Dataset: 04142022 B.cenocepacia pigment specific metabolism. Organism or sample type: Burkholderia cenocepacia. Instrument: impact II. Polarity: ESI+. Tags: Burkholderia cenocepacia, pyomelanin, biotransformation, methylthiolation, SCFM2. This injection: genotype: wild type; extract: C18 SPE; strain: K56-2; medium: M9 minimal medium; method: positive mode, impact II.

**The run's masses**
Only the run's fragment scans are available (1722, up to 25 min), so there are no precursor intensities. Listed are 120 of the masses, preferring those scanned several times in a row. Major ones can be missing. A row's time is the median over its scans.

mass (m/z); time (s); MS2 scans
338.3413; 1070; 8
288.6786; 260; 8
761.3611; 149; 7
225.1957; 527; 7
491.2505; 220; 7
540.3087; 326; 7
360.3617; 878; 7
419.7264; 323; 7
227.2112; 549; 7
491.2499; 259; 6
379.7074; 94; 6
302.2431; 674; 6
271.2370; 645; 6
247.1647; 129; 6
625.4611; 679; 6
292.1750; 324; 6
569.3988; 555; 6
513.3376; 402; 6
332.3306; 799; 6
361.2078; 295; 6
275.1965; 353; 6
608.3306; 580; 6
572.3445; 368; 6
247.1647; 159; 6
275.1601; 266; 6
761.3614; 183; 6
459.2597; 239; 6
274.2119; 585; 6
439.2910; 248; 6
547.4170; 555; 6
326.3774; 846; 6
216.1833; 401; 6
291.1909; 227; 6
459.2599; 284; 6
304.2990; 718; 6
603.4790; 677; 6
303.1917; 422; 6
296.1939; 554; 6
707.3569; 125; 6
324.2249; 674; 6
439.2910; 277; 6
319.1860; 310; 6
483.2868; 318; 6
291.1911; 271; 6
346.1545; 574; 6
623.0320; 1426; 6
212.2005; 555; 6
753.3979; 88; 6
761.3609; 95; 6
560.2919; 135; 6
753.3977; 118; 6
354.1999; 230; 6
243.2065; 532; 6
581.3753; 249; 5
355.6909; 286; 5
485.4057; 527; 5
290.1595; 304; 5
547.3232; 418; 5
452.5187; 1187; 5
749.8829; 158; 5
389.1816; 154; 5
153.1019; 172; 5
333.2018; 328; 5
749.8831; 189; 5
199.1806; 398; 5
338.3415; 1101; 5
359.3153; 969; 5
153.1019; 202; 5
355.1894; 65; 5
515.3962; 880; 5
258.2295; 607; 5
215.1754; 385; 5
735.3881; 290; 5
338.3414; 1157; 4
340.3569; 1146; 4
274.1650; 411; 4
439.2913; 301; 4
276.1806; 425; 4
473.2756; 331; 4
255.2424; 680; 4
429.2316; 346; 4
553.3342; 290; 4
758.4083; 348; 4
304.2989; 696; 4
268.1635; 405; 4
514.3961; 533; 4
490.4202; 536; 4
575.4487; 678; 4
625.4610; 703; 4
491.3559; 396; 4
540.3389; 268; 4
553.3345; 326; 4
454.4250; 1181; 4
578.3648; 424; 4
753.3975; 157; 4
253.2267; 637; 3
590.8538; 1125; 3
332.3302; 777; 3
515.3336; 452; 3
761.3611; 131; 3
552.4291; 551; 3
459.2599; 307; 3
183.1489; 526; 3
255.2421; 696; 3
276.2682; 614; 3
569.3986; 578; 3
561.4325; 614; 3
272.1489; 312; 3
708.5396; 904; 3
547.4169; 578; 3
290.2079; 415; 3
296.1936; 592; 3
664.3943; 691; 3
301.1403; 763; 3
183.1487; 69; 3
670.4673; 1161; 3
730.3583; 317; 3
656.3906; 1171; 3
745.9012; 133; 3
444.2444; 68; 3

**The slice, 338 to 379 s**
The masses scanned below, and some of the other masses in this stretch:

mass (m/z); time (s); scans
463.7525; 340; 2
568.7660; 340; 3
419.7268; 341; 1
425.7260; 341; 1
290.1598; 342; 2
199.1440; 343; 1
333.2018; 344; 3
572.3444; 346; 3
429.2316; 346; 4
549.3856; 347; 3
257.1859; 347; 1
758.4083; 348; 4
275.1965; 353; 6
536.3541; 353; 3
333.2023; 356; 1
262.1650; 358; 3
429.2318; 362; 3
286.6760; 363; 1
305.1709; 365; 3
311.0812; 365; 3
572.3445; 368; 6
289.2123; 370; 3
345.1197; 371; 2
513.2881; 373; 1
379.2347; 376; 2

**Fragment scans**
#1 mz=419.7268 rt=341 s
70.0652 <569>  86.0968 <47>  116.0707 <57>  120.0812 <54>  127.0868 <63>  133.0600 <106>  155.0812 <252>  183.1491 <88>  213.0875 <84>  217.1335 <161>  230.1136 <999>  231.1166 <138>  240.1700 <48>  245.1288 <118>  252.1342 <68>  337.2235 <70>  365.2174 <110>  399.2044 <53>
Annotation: Low-mass fragments fit 127.0868 C6H11N2O+, 120.0812 C8H10N+, 116.0707 C5H10NO2+, 70.0652 C4H8N+.

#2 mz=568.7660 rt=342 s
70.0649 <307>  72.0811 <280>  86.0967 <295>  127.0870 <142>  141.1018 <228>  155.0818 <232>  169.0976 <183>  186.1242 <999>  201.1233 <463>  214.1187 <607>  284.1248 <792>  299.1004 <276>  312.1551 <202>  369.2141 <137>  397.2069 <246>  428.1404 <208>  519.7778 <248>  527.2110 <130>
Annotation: Low-mass fragments fit 127.0870 C6H11N2O+, 86.0967 C5H12N+, 72.0811 C4H10N+, 70.0649 C4H8N+.

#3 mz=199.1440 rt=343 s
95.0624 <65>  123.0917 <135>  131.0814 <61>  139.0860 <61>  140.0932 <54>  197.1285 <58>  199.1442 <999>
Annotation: Ion C10H19N2O2+, likely [M+H]+ of C10H18N2O2; structure open.
Chance of each structure for C10H18N2O2 [M+H]+:
Cc1c(C(C)C)n(O)c(C(C)C)[n+]1[O-], p=0.06
CC1CC(=NO)C(C(C)C)CC1=NO, p=0.04
something else, p=0.90
Annotated peaks:
123.0917 = C7H11N2+ (loss of C3H8O2)
131.0814 = C5H11N2O2+ (loss of C5H8)
139.0860 = C7H11N2O+ (loss of C3H8O)
199.1442 = precursor

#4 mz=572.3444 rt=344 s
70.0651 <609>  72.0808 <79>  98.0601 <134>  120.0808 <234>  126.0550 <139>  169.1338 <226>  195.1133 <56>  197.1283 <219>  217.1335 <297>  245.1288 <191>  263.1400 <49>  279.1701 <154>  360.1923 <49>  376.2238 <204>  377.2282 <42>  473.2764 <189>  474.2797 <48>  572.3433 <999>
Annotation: [M+H]+ of C30H45N5O6; a weak lead is CC(C)CC(NC(=O)C(Cc1ccccc1)NC(=O)C1CCCN1C(=O)C1CCCN1C(=O)C(N)C(C)C)C(=O)O or something close to it.
Annotated peaks:
70.0651 = C4H8N+
72.0808 = C4H10N+
98.0601 = C5H8NO+
120.0808 = C8H10N+
126.0550 = C6H8NO2+
169.1338 = C9H17N2O+
195.1133 = C10H15N2O2+
197.1283 = C10H17N2O2+
217.1335 = C13H17N2O+
245.1288 = C14H17N2O2+
263.1400 = C14H19N2O3+
279.1701 = C15H23N2O3+
360.1923 = C19H26N3O4+
376.2238 = C20H30N3O4+
473.2764 = C25H37N4O5+ (loss of C5H9NO)
572.3433 = precursor

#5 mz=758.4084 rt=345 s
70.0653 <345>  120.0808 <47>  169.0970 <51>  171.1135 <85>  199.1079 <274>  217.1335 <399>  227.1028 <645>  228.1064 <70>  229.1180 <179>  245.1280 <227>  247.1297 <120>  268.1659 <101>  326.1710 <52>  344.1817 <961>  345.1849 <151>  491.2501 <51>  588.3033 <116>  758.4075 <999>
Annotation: Ion C37H56N7O10+, likely [M+H]+ of C37H55N7O10; structure open.
Chance of each structure for C37H55N7O10 [M+H]+:
CC(NC(=O)C(N)C(C)C)C(=O)N1CCCC1C(=O)NC(Cc1ccccc1)C(=O)N1CCCC1C(=O)NC(CCC(=O)O)C(=O)NC(C(=O)O)C(C)C (in silico), p=0.22
something else, p=0.78
Annotated peaks:
70.0653 = C4H8N+
120.0808 = C8H10N+
169.0970 = C8H13N2O2+
171.1135 = C8H15N2O2+
199.1079 = C9H15N2O3+
217.1335 = C13H17N2O+
229.1180 = C10H17N2O4+
245.1280 = C14H17N2O2+
268.1659 = C13H22N3O3+
491.2501 = C24H35N4O7+
758.4075 = precursor

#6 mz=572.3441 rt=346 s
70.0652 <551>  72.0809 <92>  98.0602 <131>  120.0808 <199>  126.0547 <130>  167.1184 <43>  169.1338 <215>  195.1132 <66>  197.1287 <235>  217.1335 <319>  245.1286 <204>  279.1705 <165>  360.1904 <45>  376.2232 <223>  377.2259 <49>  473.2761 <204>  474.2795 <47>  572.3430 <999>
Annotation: [M+H]+ of C30H45N5O6; a weak lead is CC(C)CC(NC(=O)C(Cc1ccccc1)NC(=O)C1CCCN1C(=O)C1CCCN1C(=O)C(N)C(C)C)C(=O)O or something close to it.
Annotated peaks:
70.0652 = C4H8N+
72.0809 = C4H10N+
98.0602 = C5H8NO+
120.0808 = C8H10N+
126.0547 = C6H8NO2+
167.1184 = C9H15N2O+
169.1338 = C9H17N2O+
195.1132 = C10H15N2O2+
197.1287 = C10H17N2O2+
217.1335 = C13H17N2O+
245.1286 = C14H17N2O2+
279.1705 = C15H23N2O3+
360.1904 = C19H26N3O4+
376.2232 = C20H30N3O4+
473.2761 = C25H37N4O5+ (loss of C5H9NO)
572.3430 = precursor

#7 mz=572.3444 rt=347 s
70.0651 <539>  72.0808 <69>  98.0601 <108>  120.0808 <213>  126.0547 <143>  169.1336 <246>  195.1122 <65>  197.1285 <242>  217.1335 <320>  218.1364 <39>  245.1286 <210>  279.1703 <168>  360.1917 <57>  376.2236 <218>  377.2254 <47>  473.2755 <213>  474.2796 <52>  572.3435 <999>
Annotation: [M+H]+ of C30H45N5O6; a weak lead is CC(C)CC(NC(=O)C(Cc1ccccc1)NC(=O)C1CCCN1C(=O)C1CCCN1C(=O)C(N)C(C)C)C(=O)O or something close to it.
Annotated peaks:
70.0651 = C4H8N+
72.0808 = C4H10N+
98.0601 = C5H8NO+
120.0808 = C8H10N+
126.0547 = C6H8NO2+
169.1336 = C9H17N2O+
195.1122 = C10H15N2O2+
197.1285 = C10H17N2O2+
217.1335 = C13H17N2O+
245.1286 = C14H17N2O2+
279.1703 = C15H23N2O3+
360.1917 = C19H26N3O4+
376.2236 = C20H30N3O4+
473.2755 = C25H37N4O5+ (loss of C5H9NO)
572.3435 = precursor

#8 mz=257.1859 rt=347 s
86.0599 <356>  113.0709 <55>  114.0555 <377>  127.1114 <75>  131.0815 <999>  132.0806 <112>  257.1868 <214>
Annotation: Ion C13H25N2O3+, likely [M+H]+ of C13H24N2O3; structure open.
Annotated peaks:
86.0599 = C4H8NO+
113.0709 = C5H9N2O+
114.0555 = C5H8NO2+
127.1114 = C8H15O+
131.0815 = C5H11N2O2+
132.0806 = C9H10N+
257.1868 = precursor

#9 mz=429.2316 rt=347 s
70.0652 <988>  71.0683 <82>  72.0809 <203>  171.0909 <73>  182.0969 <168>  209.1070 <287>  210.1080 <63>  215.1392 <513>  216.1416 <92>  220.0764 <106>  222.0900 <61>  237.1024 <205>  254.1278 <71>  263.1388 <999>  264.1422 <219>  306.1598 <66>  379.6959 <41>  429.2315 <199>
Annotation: Low-mass fragments fit 171.0909 C11H11N2+, 72.0809 C4H10N+, 70.0652 C4H8N+.

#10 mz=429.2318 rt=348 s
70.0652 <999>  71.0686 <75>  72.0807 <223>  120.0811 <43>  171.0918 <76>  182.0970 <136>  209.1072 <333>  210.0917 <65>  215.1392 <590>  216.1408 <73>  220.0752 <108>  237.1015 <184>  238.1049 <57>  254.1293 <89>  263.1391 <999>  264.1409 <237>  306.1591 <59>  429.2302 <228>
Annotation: Low-mass fragments fit 171.0918 C11H11N2+, 72.0807 C4H10N+, 70.0652 C4H8N+.

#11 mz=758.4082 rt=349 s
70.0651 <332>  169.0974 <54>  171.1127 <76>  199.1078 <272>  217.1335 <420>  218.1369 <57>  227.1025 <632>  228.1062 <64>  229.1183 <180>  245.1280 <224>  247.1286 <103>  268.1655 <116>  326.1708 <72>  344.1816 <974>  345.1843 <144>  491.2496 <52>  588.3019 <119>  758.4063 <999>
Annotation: Ion C37H56N7O10+, likely [M+H]+ of C37H55N7O10; structure open.
Chance of each structure for C37H55N7O10 [M+H]+:
CC(NC(=O)C(N)C(C)C)C(=O)N1CCCC1C(=O)NC(Cc1ccccc1)C(=O)N1CCCC1C(=O)NC(CCC(=O)O)C(=O)NC(C(=O)O)C(C)C (in silico), p=0.22
something else, p=0.78
Annotated peaks:
70.0651 = C4H8N+
169.0974 = C8H13N2O2+
171.1127 = C8H15N2O2+
199.1078 = C9H15N2O3+
217.1335 = C13H17N2O+
227.1025 = C10H15N2O4+
245.1280 = C14H17N2O2+
247.1286 = C10H19N2O5+
268.1655 = C13H22N3O3+
491.2496 = C24H35N4O7+
758.4063 = precursor

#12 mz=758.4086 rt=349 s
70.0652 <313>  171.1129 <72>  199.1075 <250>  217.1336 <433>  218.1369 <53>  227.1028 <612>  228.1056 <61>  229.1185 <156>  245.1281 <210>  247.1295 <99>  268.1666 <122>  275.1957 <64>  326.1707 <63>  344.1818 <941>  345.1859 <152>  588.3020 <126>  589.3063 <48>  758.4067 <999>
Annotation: Ion C37H56N7O10+, likely [M+H]+ of C37H55N7O10; structure open.
Chance of each structure for C37H55N7O10 [M+H]+:
CC(NC(=O)C(N)C(C)C)C(=O)N1CCCC1C(=O)NC(Cc1ccccc1)C(=O)N1CCCC1C(=O)NC(CCC(=O)O)C(=O)NC(C(=O)O)C(C)C (in silico), p=0.22
something else, p=0.78
Annotated peaks:
70.0652 = C4H8N+
171.1129 = C8H15N2O2+
199.1075 = C9H15N2O3+
217.1336 = C13H17N2O+
245.1281 = C14H17N2O2+
268.1666 = C13H22N3O3+
275.1957 = C13H27N2O4+
758.4067 = precursor

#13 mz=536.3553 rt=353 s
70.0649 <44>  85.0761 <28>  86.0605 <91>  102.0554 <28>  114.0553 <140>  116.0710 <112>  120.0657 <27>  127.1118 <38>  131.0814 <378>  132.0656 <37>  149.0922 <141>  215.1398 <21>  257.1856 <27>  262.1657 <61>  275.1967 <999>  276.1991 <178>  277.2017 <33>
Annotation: Low-mass fragments fit 149.0922 C5H13N2O3+, 131.0814 C5H11N2O2+, 116.0710 C5H10NO2+, 114.0553 C5H8NO2+, 86.0605 C4H8NO+.

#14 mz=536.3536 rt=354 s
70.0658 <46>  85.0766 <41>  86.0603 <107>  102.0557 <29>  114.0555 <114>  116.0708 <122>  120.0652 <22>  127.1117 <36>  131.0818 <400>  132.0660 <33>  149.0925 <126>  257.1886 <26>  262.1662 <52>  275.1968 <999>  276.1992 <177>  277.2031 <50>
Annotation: Low-mass fragments fit 116.0708 C5H10NO2+, 114.0555 C5H8NO2+, 86.0603 C4H8NO+.

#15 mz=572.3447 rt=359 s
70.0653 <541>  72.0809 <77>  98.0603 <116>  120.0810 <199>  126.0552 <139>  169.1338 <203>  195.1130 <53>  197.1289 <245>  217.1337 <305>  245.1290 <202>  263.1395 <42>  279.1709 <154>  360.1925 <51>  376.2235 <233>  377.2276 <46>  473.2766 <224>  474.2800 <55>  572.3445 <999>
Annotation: [M+H]+ of C30H45N5O6; a weak lead is CC(C)CC(NC(=O)C(Cc1ccccc1)NC(=O)C1CCCN1C(=O)C1CCCN1C(=O)C(N)C(C)C)C(=O)O or something close to it.
Annotated peaks:
70.0653 = C4H8N+
72.0809 = C4H10N+
98.0603 = C5H8NO+
120.0810 = C8H10N+
126.0552 = C6H8NO2+
169.1338 = C9H17N2O+
195.1130 = C10H15N2O2+
197.1289 = C10H17N2O2+
217.1337 = C13H17N2O+
245.1290 = C14H17N2O2+
263.1395 = C14H19N2O3+
279.1709 = C15H23N2O3+
360.1925 = C19H26N3O4+
376.2235 = C20H30N3O4+
473.2766 = C25H37N4O5+ (loss of C5H9NO)
572.3445 = precursor

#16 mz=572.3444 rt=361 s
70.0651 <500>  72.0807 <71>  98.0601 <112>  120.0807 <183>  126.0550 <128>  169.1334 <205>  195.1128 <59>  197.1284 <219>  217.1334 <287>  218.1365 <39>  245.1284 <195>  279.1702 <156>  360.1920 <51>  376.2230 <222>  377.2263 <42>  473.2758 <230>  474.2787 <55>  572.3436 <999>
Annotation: [M+H]+ of C30H45N5O6; a weak lead is CC(C)CC(NC(=O)C(Cc1ccccc1)NC(=O)C1CCCN1C(=O)C1CCCN1C(=O)C(N)C(C)C)C(=O)O or something close to it. Likely class: Polypeptides.
Annotated peaks:
70.0651 = C4H8N+
72.0807 = C4H10N+
98.0601 = C5H8NO+
120.0807 = C8H10N+
126.0550 = C6H8NO2+
169.1334 = C9H17N2O+
195.1128 = C10H15N2O2+
197.1284 = C10H17N2O2+
217.1334 = C13H17N2O+
245.1284 = C14H17N2O2+
279.1702 = C15H23N2O3+
360.1920 = C19H26N3O4+
376.2230 = C20H30N3O4+
473.2758 = C25H37N4O5+ (loss of C5H9NO)
572.3436 = precursor

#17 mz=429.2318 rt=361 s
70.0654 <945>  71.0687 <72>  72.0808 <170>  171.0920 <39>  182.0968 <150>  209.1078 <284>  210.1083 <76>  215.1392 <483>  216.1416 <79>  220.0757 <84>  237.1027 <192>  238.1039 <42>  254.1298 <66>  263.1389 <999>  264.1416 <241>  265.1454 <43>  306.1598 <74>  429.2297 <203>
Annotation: Low-mass fragments fit 72.0808 C4H10N+, 70.0654 C4H8N+.

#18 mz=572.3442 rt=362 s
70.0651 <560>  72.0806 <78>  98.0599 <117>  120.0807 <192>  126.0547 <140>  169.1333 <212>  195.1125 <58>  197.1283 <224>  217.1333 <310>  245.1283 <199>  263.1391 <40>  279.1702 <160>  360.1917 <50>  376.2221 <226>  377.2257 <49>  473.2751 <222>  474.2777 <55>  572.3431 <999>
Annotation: [M+H]+ of C30H45N5O6; a weak lead is CC(C)CC(NC(=O)C(Cc1ccccc1)NC(=O)C1CCCN1C(=O)C1CCCN1C(=O)C(N)C(C)C)C(=O)O or something close to it.
Annotated peaks:
70.0651 = C4H8N+
72.0806 = C4H10N+
98.0599 = C5H8NO+
120.0807 = C8H10N+
126.0547 = C6H8NO2+
169.1333 = C9H17N2O+
195.1125 = C10H15N2O2+
197.1283 = C10H17N2O2+
217.1333 = C13H17N2O+
245.1283 = C14H17N2O2+
263.1391 = C14H19N2O3+
279.1702 = C15H23N2O3+
360.1917 = C19H26N3O4+
376.2221 = C20H30N3O4+
473.2751 = C25H37N4O5+ (loss of C5H9NO)
572.3431 = precursor

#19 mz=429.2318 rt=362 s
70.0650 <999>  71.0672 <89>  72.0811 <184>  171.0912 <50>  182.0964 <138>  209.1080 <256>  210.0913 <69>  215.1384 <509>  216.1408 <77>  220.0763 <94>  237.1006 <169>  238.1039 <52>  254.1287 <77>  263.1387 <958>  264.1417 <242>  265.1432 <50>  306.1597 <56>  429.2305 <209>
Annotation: Low-mass fragments fit 72.0811 C4H10N+, 70.0650 C4H8N+.

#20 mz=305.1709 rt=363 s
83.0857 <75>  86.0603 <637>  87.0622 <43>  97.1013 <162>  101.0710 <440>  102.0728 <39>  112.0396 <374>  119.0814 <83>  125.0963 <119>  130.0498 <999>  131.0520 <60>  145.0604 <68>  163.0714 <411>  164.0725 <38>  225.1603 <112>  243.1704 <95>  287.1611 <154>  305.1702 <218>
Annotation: Ion C13H25N2O6+, likely [M+H]+ of C13H24N2O6; structure open.
Annotated peaks:
83.0857 = C6H11+
86.0603 = C4H8NO+
97.1013 = C7H13+
101.0710 = C4H9N2O+
112.0396 = C5H6NO2+
119.0814 = C4H11N2O2+
125.0963 = C8H13O+
130.0498 = C5H8NO3+
145.0604 = C5H9N2O3+
163.0714 = C5H11N2O4+
225.1603 = C12H21N2O2+ (loss of CH4O4)
243.1704 = C12H23N2O3+ (loss of CH2O3)
287.1611 = C13H23N2O5+ (loss of H2O)
305.1702 = precursor

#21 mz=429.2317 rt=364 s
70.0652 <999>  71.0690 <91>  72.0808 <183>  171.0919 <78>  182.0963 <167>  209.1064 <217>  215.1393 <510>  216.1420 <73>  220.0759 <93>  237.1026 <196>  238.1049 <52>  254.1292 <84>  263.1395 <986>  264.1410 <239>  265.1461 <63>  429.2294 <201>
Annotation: Low-mass fragments fit 171.0919 C11H11N2+, 72.0808 C4H10N+, 70.0652 C4H8N+.

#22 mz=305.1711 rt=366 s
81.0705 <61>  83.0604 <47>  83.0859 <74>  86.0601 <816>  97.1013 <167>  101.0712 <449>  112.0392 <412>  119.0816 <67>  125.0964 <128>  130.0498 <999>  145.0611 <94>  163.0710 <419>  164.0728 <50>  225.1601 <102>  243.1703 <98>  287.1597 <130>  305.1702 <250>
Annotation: Ion C13H25N2O6+, likely [M+H]+ of C13H24N2O6; structure open.
Annotated peaks:
81.0705 = C6H9+
83.0604 = C4H7N2+
83.0859 = C6H11+
86.0601 = C4H8NO+
97.1013 = C7H13+
101.0712 = C4H9N2O+
112.0392 = C5H6NO2+
119.0816 = C4H11N2O2+
125.0964 = C8H13O+
130.0498 = C5H8NO3+
145.0611 = C5H9N2O3+
163.0710 = C5H11N2O4+
225.1601 = C12H21N2O2+ (loss of CH4O4)
243.1703 = C12H23N2O3+ (loss of CH2O3)
287.1597 = C13H23N2O5+ (loss of H2O)
305.1702 = precursor

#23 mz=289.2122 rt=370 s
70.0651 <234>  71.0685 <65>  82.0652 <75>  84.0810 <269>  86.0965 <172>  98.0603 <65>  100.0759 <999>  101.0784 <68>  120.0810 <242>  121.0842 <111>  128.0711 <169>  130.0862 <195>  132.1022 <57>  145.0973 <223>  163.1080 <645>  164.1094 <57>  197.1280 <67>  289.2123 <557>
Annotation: Ion C14H29N2O4+, likely [M+H]+ of C14H28N2O4; structure open.
Annotated peaks:
70.0651 = C4H8N+
82.0652 = C5H8N+
84.0810 = C5H10N+
86.0965 = C5H12N+
98.0603 = C5H8NO+
100.0759 = C5H10NO+
120.0810 = C8H10N+
128.0711 = C6H10NO2+
130.0862 = C6H12NO2+
132.1022 = C6H14NO2+
145.0973 = C6H13N2O2+
163.1080 = C6H15N2O3+
289.2123 = precursor

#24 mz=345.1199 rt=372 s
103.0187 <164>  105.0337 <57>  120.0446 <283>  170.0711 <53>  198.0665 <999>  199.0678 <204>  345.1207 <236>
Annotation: Candidate ion formulas, none certain: C14H22N2O6P+ 0.24.

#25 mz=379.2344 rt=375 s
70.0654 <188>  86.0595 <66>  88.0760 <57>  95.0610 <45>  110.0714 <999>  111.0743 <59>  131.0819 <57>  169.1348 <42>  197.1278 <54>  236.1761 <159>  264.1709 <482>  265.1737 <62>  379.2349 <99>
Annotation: Ion C19H31N4O4+, likely [M+H]+ of C19H30N4O4; structure open.
Chance of each structure for C19H30N4O4 [M+H]+:
CCCCCCCC(=O)NC(Cc1cnc[nH]1)C(=O)N1CCCC1C(=O)O (in silico), p=0.19
something else, p=0.81
Annotated peaks:
70.0654 = C4H8N+
86.0595 = C4H8NO+
88.0760 = C4H10NO+
95.0610 = C5H7N2+
110.0714 = C5H8N3+
131.0819 = C5H11N2O2+
197.1278 = C10H17N2O2+
236.1761 = C13H22N3O+
264.1709 = C14H22N3O2+
379.2349 = precursor

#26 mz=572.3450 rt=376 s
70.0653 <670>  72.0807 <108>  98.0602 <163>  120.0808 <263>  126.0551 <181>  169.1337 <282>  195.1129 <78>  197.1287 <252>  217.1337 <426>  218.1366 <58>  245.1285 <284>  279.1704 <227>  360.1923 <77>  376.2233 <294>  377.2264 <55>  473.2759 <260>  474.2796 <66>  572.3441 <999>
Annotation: [M+H]+ of C30H45N5O6; a weak lead is CC(C)CC(NC(=O)C(Cc1ccccc1)NC(=O)C1CCCN1C(=O)C1CCCN1C(=O)C(N)C(C)C)C(=O)O or something close to it. Likely class: Polypeptides.
Annotated peaks:
70.0653 = C4H8N+
72.0807 = C4H10N+
98.0602 = C5H8NO+
120.0808 = C8H10N+
126.0551 = C6H8NO2+
169.1337 = C9H17N2O+
195.1129 = C10H15N2O2+
197.1287 = C10H17N2O2+
217.1337 = C13H17N2O+
245.1285 = C14H17N2O2+
279.1704 = C15H23N2O3+
360.1923 = C19H26N3O4+
376.2233 = C20H30N3O4+
473.2759 = C25H37N4O5+ (loss of C5H9NO)
572.3441 = precursor

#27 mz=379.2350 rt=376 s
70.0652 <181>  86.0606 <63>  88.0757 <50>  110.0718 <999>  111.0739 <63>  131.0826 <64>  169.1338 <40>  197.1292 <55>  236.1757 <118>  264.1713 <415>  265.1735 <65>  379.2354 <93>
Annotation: Ion C19H31N4O4+, likely [M+H]+ of C19H30N4O4; structure open.
Chance of each structure for C19H30N4O4 [M+H]+:
CCCCCCCC(=O)NC(Cc1cnc[nH]1)C(=O)N1CCCC1C(=O)O (in silico), p=0.19
something else, p=0.81
Annotated peaks:
70.0652 = C4H8N+
86.0606 = C4H8NO+
88.0757 = C4H10NO+
110.0718 = C5H8N3+
169.1338 = C9H17N2O+
197.1292 = C10H17N2O2+
236.1757 = C13H22N3O+
264.1713 = C14H22N3O2+
379.2354 = precursor

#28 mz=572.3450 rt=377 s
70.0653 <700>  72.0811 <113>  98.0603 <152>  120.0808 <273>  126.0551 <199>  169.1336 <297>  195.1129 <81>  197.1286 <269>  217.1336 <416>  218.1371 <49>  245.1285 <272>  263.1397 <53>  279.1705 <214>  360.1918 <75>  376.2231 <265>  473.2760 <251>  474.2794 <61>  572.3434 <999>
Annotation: [M+H]+ of C30H45N5O6; a weak lead is CC(C)CC(NC(=O)C(Cc1ccccc1)NC(=O)C1CCCN1C(=O)C1CCCN1C(=O)C(N)C(C)C)C(=O)O or something close to it.
Annotated peaks:
70.0653 = C4H8N+
72.0811 = C4H10N+
98.0603 = C5H8NO+
120.0808 = C8H10N+
126.0551 = C6H8NO2+
169.1336 = C9H17N2O+
195.1129 = C10H15N2O2+
197.1286 = C10H17N2O2+
217.1336 = C13H17N2O+
245.1285 = C14H17N2O2+
263.1397 = C14H19N2O3+
279.1705 = C15H23N2O3+
360.1918 = C19H26N3O4+
376.2231 = C20H30N3O4+
473.2760 = C25H37N4O5+ (loss of C5H9NO)
572.3434 = precursor

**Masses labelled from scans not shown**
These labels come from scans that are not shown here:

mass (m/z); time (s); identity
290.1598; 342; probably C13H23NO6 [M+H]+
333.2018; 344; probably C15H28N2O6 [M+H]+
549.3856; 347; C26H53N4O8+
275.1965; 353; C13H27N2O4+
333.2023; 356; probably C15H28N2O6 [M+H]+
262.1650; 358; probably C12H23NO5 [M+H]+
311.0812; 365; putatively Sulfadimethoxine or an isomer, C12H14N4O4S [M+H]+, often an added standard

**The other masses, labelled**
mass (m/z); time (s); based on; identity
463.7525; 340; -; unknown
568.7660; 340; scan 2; unknown
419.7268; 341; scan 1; unknown
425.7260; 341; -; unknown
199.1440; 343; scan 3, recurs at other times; probably C10H18N2O2 [M+H]+ (perhaps background, or a peak's tail)
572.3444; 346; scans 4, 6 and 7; tentatively CC(C)CC(NC(=O)C(Cc1ccccc1)NC(=O)C1CCCN1C(=O)C1CCCN1C(=O)C(N)C(C)C)C(=O)O or an isomer, C30H45N5O6 [M+H]+
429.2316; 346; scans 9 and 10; unknown
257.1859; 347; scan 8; probably C13H24N2O3 [M+H]+
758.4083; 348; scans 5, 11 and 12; probably C37H55N7O10 [M+H]+
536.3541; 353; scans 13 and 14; unknown
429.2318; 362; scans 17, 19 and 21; unknown
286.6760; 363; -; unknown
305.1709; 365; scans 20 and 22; probably C13H24N2O6 [M+H]+
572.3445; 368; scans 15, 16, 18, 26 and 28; tentatively CC(C)CC(NC(=O)C(Cc1ccccc1)NC(=O)C1CCCN1C(=O)C1CCCN1C(=O)C(N)C(C)C)C(=O)O or an isomer, C30H45N5O6 [M+H]+
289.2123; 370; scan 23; probably C14H28N2O4 [M+H]+
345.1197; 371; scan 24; unknown
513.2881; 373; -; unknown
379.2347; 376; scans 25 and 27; probably C19H30N4O4 [M+H]+